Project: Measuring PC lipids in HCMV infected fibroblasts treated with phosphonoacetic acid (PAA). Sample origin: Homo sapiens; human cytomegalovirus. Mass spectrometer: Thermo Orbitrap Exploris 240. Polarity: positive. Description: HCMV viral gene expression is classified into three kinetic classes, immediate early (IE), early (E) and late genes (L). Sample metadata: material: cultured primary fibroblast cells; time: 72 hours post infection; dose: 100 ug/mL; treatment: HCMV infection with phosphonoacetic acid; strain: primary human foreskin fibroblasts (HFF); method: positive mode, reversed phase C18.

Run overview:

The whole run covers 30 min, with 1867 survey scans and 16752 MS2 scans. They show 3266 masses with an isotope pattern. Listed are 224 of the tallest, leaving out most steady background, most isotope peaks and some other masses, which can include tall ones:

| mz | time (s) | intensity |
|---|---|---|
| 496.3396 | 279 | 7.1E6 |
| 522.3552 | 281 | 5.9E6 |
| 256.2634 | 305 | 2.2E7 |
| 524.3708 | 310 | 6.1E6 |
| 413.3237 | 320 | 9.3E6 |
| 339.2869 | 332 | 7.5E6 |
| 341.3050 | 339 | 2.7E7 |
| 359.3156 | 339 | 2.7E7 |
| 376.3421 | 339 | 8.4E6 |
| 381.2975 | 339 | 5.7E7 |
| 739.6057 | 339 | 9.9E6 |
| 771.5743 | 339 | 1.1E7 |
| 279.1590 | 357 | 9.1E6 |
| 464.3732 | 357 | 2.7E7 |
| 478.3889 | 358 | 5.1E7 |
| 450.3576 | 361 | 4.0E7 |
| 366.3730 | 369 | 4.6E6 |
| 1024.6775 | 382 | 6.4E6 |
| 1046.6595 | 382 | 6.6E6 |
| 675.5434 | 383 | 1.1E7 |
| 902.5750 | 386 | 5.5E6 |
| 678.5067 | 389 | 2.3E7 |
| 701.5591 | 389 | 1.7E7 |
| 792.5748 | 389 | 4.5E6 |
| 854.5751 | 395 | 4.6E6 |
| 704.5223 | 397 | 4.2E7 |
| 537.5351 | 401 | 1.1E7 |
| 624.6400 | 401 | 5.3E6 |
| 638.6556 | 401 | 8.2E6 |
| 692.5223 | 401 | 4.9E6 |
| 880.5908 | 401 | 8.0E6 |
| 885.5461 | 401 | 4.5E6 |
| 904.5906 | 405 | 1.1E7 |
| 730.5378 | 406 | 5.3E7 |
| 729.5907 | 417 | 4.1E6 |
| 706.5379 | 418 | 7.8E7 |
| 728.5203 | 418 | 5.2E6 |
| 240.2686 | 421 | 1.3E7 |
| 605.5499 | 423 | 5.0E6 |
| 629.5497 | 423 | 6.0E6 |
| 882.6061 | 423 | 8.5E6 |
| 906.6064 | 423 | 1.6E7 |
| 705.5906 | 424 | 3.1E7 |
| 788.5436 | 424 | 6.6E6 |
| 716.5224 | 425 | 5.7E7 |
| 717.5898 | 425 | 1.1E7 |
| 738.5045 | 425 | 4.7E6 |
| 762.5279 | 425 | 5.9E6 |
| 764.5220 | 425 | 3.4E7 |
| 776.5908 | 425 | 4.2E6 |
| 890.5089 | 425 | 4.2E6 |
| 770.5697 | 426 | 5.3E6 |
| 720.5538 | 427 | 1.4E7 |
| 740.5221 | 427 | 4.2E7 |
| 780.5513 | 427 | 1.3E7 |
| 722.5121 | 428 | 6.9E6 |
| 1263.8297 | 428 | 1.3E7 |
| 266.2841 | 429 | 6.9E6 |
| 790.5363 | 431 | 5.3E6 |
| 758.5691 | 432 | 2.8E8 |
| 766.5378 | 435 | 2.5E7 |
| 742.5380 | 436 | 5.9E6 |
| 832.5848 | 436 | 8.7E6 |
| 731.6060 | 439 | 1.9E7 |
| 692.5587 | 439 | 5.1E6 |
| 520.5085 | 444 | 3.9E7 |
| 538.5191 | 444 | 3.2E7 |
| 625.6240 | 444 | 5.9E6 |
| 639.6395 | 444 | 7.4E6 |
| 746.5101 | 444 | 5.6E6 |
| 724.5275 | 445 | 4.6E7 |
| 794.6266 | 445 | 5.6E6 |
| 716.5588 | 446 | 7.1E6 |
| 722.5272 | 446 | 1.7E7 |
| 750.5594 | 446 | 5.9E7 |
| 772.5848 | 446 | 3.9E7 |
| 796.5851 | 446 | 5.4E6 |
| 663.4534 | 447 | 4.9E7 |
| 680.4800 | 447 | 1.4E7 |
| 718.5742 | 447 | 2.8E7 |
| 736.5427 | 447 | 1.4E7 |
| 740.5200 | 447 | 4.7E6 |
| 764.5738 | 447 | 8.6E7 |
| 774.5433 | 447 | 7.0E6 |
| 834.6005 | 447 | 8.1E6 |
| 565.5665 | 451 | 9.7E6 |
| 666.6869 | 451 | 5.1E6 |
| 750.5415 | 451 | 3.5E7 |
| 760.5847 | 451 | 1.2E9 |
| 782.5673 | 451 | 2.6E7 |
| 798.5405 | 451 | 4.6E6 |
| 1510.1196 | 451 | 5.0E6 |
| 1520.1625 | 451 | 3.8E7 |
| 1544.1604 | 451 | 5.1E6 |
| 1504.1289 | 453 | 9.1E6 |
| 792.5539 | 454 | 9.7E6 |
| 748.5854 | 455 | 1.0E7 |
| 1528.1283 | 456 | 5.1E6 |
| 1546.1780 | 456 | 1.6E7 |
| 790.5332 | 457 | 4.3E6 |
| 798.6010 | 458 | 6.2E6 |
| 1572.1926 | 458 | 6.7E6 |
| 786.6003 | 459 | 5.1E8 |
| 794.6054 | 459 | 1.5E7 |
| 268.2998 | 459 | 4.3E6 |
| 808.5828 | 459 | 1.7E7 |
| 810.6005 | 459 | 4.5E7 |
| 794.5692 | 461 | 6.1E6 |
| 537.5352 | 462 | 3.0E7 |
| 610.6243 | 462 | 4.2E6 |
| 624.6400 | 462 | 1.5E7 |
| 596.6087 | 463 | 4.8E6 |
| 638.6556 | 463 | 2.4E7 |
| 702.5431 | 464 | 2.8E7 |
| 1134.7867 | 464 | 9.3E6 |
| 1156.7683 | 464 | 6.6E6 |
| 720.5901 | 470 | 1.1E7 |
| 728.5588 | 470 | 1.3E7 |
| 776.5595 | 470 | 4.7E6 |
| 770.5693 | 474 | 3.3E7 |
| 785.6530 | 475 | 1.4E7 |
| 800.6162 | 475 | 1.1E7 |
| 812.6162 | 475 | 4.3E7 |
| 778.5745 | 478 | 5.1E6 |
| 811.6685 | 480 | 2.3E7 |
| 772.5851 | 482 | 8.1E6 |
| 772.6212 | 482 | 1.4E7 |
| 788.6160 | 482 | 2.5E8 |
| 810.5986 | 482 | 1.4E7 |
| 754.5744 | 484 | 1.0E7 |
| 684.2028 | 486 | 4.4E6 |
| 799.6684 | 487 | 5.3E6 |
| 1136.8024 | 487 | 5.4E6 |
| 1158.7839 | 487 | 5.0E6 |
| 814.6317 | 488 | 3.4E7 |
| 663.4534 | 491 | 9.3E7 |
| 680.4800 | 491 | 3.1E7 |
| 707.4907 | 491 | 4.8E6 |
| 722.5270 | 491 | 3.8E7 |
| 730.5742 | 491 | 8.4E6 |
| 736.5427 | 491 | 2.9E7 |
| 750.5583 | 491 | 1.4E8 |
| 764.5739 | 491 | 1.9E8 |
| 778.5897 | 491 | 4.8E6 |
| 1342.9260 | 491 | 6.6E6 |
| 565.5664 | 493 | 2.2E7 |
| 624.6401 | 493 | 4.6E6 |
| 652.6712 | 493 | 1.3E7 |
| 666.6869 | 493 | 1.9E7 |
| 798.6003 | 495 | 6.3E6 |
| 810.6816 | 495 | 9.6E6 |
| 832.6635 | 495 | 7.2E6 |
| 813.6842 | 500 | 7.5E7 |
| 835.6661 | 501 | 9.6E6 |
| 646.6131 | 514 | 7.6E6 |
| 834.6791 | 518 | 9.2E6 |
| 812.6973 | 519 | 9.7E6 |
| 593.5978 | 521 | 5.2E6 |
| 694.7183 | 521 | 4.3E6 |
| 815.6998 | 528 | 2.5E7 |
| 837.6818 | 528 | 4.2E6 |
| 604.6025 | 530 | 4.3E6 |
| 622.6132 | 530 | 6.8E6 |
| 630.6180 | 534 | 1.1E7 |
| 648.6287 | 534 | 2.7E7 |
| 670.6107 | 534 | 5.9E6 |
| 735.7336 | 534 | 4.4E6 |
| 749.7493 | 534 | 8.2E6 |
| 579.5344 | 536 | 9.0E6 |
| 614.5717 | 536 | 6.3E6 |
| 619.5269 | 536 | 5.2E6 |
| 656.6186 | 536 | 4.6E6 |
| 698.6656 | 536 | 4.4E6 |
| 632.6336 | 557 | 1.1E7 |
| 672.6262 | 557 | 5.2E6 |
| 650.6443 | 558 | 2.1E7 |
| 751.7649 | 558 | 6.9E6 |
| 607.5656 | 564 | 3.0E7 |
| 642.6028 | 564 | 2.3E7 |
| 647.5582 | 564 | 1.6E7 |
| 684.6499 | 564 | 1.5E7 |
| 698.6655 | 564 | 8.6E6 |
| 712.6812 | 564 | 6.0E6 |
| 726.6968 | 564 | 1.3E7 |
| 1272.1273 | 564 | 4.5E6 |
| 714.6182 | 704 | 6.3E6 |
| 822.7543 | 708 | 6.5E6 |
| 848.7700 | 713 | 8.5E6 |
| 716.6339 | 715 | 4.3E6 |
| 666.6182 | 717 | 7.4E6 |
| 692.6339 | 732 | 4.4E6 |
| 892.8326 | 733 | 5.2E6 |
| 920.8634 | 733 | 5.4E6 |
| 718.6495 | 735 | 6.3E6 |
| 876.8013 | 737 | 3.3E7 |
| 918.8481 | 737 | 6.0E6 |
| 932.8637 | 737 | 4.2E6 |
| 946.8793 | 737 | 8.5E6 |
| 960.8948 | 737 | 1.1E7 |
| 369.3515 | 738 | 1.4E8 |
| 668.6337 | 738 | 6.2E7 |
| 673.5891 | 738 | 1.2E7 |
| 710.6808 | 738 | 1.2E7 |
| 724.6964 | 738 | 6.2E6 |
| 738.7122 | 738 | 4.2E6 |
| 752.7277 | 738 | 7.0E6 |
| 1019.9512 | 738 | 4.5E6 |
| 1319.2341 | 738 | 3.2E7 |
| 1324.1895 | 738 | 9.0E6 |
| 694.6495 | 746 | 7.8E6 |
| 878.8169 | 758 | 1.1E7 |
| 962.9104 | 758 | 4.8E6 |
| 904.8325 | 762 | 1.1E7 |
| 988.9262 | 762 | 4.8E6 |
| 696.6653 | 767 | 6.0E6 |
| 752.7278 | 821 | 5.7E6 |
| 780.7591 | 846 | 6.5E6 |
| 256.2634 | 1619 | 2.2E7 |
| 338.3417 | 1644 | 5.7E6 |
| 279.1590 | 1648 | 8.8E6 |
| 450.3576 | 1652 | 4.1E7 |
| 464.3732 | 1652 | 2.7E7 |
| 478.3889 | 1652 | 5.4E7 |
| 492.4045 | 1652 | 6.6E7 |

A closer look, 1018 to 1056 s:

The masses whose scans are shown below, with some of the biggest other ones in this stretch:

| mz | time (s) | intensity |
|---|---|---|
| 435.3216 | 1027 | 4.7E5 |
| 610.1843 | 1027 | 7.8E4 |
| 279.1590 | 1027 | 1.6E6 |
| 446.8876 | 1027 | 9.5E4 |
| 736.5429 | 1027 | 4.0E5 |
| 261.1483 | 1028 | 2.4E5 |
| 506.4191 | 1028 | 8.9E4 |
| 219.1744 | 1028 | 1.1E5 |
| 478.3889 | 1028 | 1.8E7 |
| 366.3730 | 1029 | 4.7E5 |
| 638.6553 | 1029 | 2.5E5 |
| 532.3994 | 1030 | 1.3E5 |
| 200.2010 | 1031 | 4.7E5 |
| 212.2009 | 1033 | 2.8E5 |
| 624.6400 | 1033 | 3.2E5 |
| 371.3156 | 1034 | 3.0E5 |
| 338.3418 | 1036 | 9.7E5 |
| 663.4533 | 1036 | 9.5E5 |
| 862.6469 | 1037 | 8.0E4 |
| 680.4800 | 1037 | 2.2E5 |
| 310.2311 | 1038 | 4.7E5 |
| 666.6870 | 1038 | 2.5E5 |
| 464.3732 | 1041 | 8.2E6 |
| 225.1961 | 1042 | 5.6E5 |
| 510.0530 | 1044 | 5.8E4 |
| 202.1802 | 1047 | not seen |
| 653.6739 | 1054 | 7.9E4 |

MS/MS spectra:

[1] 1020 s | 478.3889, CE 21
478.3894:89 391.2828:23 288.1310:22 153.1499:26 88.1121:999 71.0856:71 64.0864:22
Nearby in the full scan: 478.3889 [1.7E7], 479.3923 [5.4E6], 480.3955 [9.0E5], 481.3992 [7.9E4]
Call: Tentative composition C29H52NO4+. (p = 0.78).
Fragment ions: 71.0856 C5H11+; 88.1121 C5H14N+; 478.3894 C29H52NO4+ (precursor)

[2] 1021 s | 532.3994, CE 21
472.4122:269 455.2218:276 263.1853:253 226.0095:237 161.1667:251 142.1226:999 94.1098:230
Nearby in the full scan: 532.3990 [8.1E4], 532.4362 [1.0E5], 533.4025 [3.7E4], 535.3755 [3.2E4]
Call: Tentative formulas, best first: C32H54NO5+ 0.16. The spectrum may be mixed.

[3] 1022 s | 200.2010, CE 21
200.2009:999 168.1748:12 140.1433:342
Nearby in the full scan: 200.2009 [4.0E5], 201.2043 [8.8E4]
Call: C12H26NO+; most likely C12H25NO as [M+H]+. No structure assigned. (p = 0.76).
Fragment ions: 140.1433 C9H18N+ loss of C3H8O; 200.2009 C12H26NO+ (precursor)

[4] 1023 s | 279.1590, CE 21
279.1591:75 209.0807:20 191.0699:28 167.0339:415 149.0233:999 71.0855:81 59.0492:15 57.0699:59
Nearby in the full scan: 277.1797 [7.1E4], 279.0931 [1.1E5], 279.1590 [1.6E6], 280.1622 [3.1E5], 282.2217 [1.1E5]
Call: [M+H]+ of C16H22O4; best candidate, uncertain: MEHP, CCCCC(CC)COC(=O)c1ccccc1C(=O)O. (p = 0.67). Likely class: Benzene and substituted derivatives.
Structure candidates for C16H22O4 [M+H]+, most likely first: MEHP, CCCCC(CC)COC(=O)c1ccccc1C(=O)O: 67%; Octyl hydrogen phthalate, CCCCCCCCOC(=O)c1ccccc1C(=O)O: 4%; something else: 29%
Fragment ions: 57.0699 C4H9+; 71.0855 C5H11+; 149.0233 C8H5O3+; 167.0339 C8H7O4+; 279.1591 C16H23O4+ (precursor)

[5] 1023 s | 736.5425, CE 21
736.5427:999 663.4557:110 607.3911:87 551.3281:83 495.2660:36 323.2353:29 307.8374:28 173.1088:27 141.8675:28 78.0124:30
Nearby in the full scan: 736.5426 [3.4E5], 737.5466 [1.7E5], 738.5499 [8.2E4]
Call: Tentative composition C51H71NNaO+. A better scan would help confirm this. (p = 0.78).
Fragment ions: 323.2353 C21H32NaO+; 495.2660 C35H36NaO+; 551.3281 C39H44NaO+; 607.3911 C43H52NaO+; 736.5427 C51H71NNaO+ (precursor)

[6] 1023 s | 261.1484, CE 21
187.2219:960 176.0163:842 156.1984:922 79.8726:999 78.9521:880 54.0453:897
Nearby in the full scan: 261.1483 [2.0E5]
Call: Tentative composition C16H21O3+. A better scan would help confirm this.

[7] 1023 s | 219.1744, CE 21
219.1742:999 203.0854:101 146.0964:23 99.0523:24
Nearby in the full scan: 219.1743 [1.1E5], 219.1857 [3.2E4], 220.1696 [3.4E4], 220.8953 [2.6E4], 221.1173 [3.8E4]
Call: Tentative composition C15H23O+. A better scan would help confirm this.

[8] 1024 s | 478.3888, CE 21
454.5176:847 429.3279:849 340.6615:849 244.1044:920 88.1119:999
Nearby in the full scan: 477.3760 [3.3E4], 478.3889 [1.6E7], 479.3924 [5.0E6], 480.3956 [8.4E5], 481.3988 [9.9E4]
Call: Tentative composition C29H52NO4+. Some main peaks are unassigned, so the spectrum may be mixed.

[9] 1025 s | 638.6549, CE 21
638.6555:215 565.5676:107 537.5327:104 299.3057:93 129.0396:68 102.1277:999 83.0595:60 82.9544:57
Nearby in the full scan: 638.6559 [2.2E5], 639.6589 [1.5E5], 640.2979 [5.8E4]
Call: Tentative formulas, best first: C40H84N3O2+ 0.12.

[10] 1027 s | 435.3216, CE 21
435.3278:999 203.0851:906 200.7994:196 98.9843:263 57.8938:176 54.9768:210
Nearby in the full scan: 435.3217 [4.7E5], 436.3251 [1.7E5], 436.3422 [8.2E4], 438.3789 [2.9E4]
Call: Tentative formulas, best first: C25H43N2O4+ 0.27.

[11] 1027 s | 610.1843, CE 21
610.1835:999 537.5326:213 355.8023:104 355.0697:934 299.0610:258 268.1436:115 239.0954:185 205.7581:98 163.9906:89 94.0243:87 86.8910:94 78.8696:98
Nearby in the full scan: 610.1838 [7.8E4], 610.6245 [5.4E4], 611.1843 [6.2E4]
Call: Likely siloxane background ion. A better scan would help confirm this. (p = 0.93)

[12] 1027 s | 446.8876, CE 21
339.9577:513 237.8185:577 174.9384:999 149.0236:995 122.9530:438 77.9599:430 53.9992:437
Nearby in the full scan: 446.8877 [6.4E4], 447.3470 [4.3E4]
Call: Likely inorganic or metal-containing ion. (p = 0.65)

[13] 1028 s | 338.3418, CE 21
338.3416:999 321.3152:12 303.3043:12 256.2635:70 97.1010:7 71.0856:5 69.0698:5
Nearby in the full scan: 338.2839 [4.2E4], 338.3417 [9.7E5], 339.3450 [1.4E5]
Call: C22H44NO+; most likely C22H43NO as [M+H]+. No structure assigned. (p = 0.74).
Structure candidates for C22H43NO [M+H]+, most likely first: N-cyclohexylhexadecanamide, CCCCCCCCCCCCCCCC(=O)NC1CCCCC1: 11%; something else: 89%
Fragment ions: 69.0698 C5H9+; 71.0856 C5H11+; 97.1010 C7H13+; 256.2635 C16H34NO+ loss of C6H10; 303.3043 C22H39+ loss of H2O + NH3; 321.3152 C22H41O+ loss of NH3; 338.3416 C22H44NO+ (precursor)

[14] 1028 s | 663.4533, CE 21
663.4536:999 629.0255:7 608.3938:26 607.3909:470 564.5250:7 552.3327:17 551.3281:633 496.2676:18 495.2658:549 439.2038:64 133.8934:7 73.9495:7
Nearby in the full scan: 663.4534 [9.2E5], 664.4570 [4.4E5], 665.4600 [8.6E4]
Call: Likely Tris(2,4-di-tert-butylphenyl)phosphate, CC(C)(C)c1ccc(OP(=O)(Oc2ccc(C(C)(C)C)cc2C(C)(C)C)Oc2ccc(C(C)(C)C)cc2C(C)(C)C)c(C(C)(C)C)c1 (C42H63O4P, [M+H]+). (p = 0.81). Likely class: Organic phosphoric acids and derivatives.
Structure candidates for C42H63O4P [M+H]+, most likely first: Tris(2,4-di-tert-butylphenyl)phosphate, CC(C)(C)c1ccc(OP(=O)(Oc2ccc(C(C)(C)C)cc2C(C)(C)C)Oc2ccc(C(C)(C)C)cc2C(C)(C)C)c(C(C)(C)C)c1: 81%; something else: 19%
Fragment ions: 439.2038 C26H32O4P+; 495.2658 C30H40O4P+; 551.3281 C34H48O4P+; 607.3909 C38H56O4P+ loss of C4H8; 663.4536 C42H64O4P+ (precursor)

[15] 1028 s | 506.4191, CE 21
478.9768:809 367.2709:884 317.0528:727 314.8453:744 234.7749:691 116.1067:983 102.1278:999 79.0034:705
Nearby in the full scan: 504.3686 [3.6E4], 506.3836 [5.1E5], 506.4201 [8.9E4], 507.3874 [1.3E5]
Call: Tentative composition C31H56NO4+. A better scan would help confirm this. (p = 0.70) The spectrum may be mixed.
Fragment ions: 102.1278 C6H16N+; 116.1067 C6H14NO+; 367.2709 C21H37NO4+•

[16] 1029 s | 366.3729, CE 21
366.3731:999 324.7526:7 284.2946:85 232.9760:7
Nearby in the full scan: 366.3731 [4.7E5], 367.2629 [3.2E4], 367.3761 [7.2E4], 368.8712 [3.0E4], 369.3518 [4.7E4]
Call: Ion formula C24H48NO+; adduct and structure open. (p = 0.97).
Fragment ions: 284.2946 C18H38NO+ loss of C6H10; 366.3731 C24H48NO+ (precursor)

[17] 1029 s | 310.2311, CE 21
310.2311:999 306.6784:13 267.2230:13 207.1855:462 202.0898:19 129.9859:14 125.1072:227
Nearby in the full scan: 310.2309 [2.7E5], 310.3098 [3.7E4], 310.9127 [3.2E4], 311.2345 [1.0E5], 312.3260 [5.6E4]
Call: [M+H]+ of C17H31N3S; best candidate, uncertain: N,N'-dicyclohexylthiomorpholine-4-carboximidamide, C1CCC(N=C(NC2CCCCC2)N2CCSCC2)CC1. A better scan would help confirm this. (p = 0.52).
Structure candidates for C17H31N3S [M+H]+, most likely first: N,N'-dicyclohexylthiomorpholine-4-carboximidamide, C1CCC(N=C(NC2CCCCC2)N2CCSCC2)CC1: 52%; something else: 48%
Fragment ions: 125.1072 C7H13N2+; 207.1855 C13H23N2+; 310.2311 C17H32N3S+ (precursor)

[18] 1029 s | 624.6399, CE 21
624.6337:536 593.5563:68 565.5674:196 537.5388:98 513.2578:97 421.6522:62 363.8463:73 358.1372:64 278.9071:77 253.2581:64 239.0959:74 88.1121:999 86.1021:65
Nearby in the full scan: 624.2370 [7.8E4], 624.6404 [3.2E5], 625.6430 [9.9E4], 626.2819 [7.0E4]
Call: Precursor loses C3H9N to 565.5674.

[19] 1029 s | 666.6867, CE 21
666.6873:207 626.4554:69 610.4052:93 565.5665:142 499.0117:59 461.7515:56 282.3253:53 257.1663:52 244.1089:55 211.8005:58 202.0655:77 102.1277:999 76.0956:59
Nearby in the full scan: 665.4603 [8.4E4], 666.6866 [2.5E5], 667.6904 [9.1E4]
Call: Tentative formulas, best first: C42H88N3O2+ 0.24.

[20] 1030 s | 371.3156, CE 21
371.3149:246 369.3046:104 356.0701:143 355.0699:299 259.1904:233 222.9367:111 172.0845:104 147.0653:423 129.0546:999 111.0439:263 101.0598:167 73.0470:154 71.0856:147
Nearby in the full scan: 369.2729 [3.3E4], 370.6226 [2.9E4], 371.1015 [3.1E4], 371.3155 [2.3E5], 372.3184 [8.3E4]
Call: Level 3: C22H42O4 | [M+H]+ | Di(2-ethylhexyl) adipate or isomer | CCCCC(CC)COC(=O)CCCCC(=O)OCC(CC)CCCC.
Fragment ions: 71.0856 C5H11+; 101.0598 C5H9O2+; 111.0439 C6H7O2+; 129.0546 C6H9O3+; 147.0653 C6H11O4+; 259.1904 C14H27O4+; 371.3149 C22H43O4+ (precursor)

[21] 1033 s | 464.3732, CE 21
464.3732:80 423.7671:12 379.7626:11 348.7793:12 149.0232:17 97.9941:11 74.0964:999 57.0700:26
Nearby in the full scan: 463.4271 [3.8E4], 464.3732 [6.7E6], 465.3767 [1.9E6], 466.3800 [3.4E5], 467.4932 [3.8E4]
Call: Tentative composition C28H50NO4+. (p = 0.78).
Fragment ions: 74.0964 C4H12N+; 464.3732 C28H50NO4+ (precursor)

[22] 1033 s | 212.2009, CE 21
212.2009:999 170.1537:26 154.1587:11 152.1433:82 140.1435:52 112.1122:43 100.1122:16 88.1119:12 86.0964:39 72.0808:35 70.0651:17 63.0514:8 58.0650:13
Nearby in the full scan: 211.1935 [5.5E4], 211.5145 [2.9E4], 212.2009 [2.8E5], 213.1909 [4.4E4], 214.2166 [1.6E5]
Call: Ion formula C13H26NO+; adduct and structure open. (p = 0.99).
Fragment ions: 58.0650 C3H8N+; 70.0651 C4H8N+; 72.0808 C4H10N+; 86.0964 C5H12N+; 88.1119 C5H14N+; 100.1122 C6H14N+; 112.1122 C7H14N+; 140.1435 C9H18N+ loss of C4H8O; 152.1433 C10H18N+ loss of C3H8O; 154.1587 C10H20N+ loss of C3H6O; 170.1537 C10H20NO+ loss of C3H6; 212.2009 C13H26NO+ (precursor)

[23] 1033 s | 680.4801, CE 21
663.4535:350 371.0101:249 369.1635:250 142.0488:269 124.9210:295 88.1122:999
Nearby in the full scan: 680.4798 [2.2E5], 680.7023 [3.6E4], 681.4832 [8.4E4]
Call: Ion formula C42H67NO4P+; adduct and structure open. Another ion of the same compound would help confirm this. (p = 0.93).
Fragment ions: 663.4535 C42H64O4P+ loss of NH3

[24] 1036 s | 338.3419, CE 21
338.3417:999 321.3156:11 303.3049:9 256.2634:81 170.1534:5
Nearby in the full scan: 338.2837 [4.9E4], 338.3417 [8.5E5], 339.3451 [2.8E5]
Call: Ion formula C22H44NO+; adduct and structure open. (p = 0.99).
Structure candidates for C22H43NO [M+H]+, most likely first: N-cyclohexylhexadecanamide, CCCCCCCCCCCCCCCC(=O)NC1CCCCC1: 14%; something else: 86%
Fragment ions: 170.1534 C10H20NO+; 256.2634 C16H34NO+ loss of C6H10; 303.3049 C22H39+ loss of H2O + NH3; 321.3156 C22H41O+ loss of NH3; 338.3417 C22H44NO+ (precursor)

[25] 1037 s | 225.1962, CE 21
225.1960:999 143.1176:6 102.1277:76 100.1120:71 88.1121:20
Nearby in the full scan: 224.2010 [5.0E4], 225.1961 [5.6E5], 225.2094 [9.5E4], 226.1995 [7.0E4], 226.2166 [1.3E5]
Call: Best structure, with high confidence: Dicyclohexylurea, O=C(NC1CCCCC1)NC1CCCCC1 (C13H24N2O, [M+H]+). (p = 0.92). Likely class: Organic carbonic acids and derivatives.
Structure candidates for C13H24N2O [M+H]+, most likely first: Dicyclohexylurea, O=C(NC1CCCCC1)NC1CCCCC1: 92%; something else: 8%
Fragment ions: 88.1121 C5H14N+; 100.1120 C6H14N+ from *NC1CCCCC1; 102.1277 C6H16N+; 143.1176 C7H15N2O+ from *NC(=O)NC1CCCCC1; 225.1960 C13H25N2O+ (precursor)

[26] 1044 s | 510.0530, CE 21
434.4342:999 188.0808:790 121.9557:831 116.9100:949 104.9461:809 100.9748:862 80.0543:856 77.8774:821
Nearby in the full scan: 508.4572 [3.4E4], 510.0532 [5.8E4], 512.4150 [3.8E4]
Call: Likely inorganic or metal-containing ion. (p = 0.65)

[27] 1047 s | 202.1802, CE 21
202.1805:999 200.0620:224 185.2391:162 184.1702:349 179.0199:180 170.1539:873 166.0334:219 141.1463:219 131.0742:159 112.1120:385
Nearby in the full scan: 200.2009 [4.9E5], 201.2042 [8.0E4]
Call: Tentative composition C11H24NO2+. This spectrum alone may not be enough to confirm it. (p = 0.84).
Structure candidates for C11H23NO2 [M+H]+, most likely first: 11-aminoundecanoicacid, NCCCCCCCCCCC(=O)O: 16%; something else: 84%
Fragment ions: 112.1120 C7H14N+ loss of C4H10O2; 170.1539 C10H20NO+ loss of CH4O; 184.1702 C11H22NO+ loss of H2O; 202.1805 C11H24NO2+ (precursor)

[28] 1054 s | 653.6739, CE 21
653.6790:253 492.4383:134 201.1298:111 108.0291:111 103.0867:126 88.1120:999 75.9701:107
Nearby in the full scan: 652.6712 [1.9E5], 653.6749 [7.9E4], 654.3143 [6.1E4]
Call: Unassigned.

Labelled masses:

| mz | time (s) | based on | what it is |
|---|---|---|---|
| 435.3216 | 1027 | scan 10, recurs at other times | unknown (perhaps background, or a peak's tail) |
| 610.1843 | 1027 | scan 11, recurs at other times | probably a siloxane background ion (perhaps background, or a peak's tail) |
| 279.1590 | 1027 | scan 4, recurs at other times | tentatively MEHP, C16H22O4 [M+H]+, usually a lab contaminant (perhaps background, or a peak's tail) |
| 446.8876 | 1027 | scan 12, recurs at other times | probably an inorganic or metal-containing ion (perhaps background, or a peak's tail) |
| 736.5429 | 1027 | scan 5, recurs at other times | tentatively C51H71NNaO+ (perhaps background, or a peak's tail) |
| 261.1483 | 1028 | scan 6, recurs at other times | tentatively C16H21O3+ (perhaps background, or a peak's tail) |
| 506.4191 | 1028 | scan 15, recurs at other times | tentatively C31H56NO4+ (the spectrum may be mixed) (perhaps background, or a peak's tail) |
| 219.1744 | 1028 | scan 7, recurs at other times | tentatively C15H23O+ (perhaps background, or a peak's tail) |
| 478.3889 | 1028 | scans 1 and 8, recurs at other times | tentatively C29H52NO4+ (perhaps background, or a peak's tail) |
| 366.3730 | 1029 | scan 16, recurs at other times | C24H48NO+ (perhaps background, or a peak's tail) |
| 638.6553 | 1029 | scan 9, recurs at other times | unknown (perhaps background, or a peak's tail) |
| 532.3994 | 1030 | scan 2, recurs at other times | unknown (perhaps background, or a peak's tail) |
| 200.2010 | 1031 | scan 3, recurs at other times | probably C12H25NO [M+H]+ (perhaps background, or a peak's tail) |
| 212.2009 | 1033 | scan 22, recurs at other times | C13H26NO+ (perhaps background, or a peak's tail) |
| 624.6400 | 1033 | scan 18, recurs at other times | unknown (perhaps background, or a peak's tail) |
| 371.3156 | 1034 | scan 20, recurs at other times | tentatively Di(2-ethylhexyl) adipate or an isomer, C22H42O4 [M+H]+, usually a lab contaminant (perhaps background, or a peak's tail) |
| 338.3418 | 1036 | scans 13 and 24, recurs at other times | probably C22H43NO [M+H]+ (perhaps background, or a peak's tail) |
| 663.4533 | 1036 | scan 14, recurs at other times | likely Tris(2,4-di-tert-butylphenyl)phosphate, C42H63O4P [M+H]+, usually a lab contaminant (perhaps background, or a peak's tail) |
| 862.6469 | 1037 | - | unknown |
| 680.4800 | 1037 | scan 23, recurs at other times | probably C42H67NO4P+ (perhaps background, or a peak's tail) |
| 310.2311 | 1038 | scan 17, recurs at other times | tentatively N,N'-dicyclohexylthiomorpholine-4-carboximidamide, C17H31N3S [M+H]+ (perhaps background, or a peak's tail) |
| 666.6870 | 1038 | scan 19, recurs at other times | unknown (perhaps background, or a peak's tail) |
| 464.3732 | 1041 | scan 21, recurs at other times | tentatively C28H50NO4+ (perhaps background, or a peak's tail) |
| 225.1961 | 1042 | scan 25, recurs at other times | Dicyclohexylurea, C13H24N2O [M+H]+, usually a lab contaminant (perhaps background, or a peak's tail) |
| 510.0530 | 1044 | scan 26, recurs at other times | probably an inorganic or metal-containing ion (perhaps background, or a peak's tail) |
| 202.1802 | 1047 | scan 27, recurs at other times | tentatively C11H24NO2+ (not in the survey scan, so doubtful) (perhaps background, or a peak's tail) |
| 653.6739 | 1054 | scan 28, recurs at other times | unknown (perhaps background, or a peak's tail) |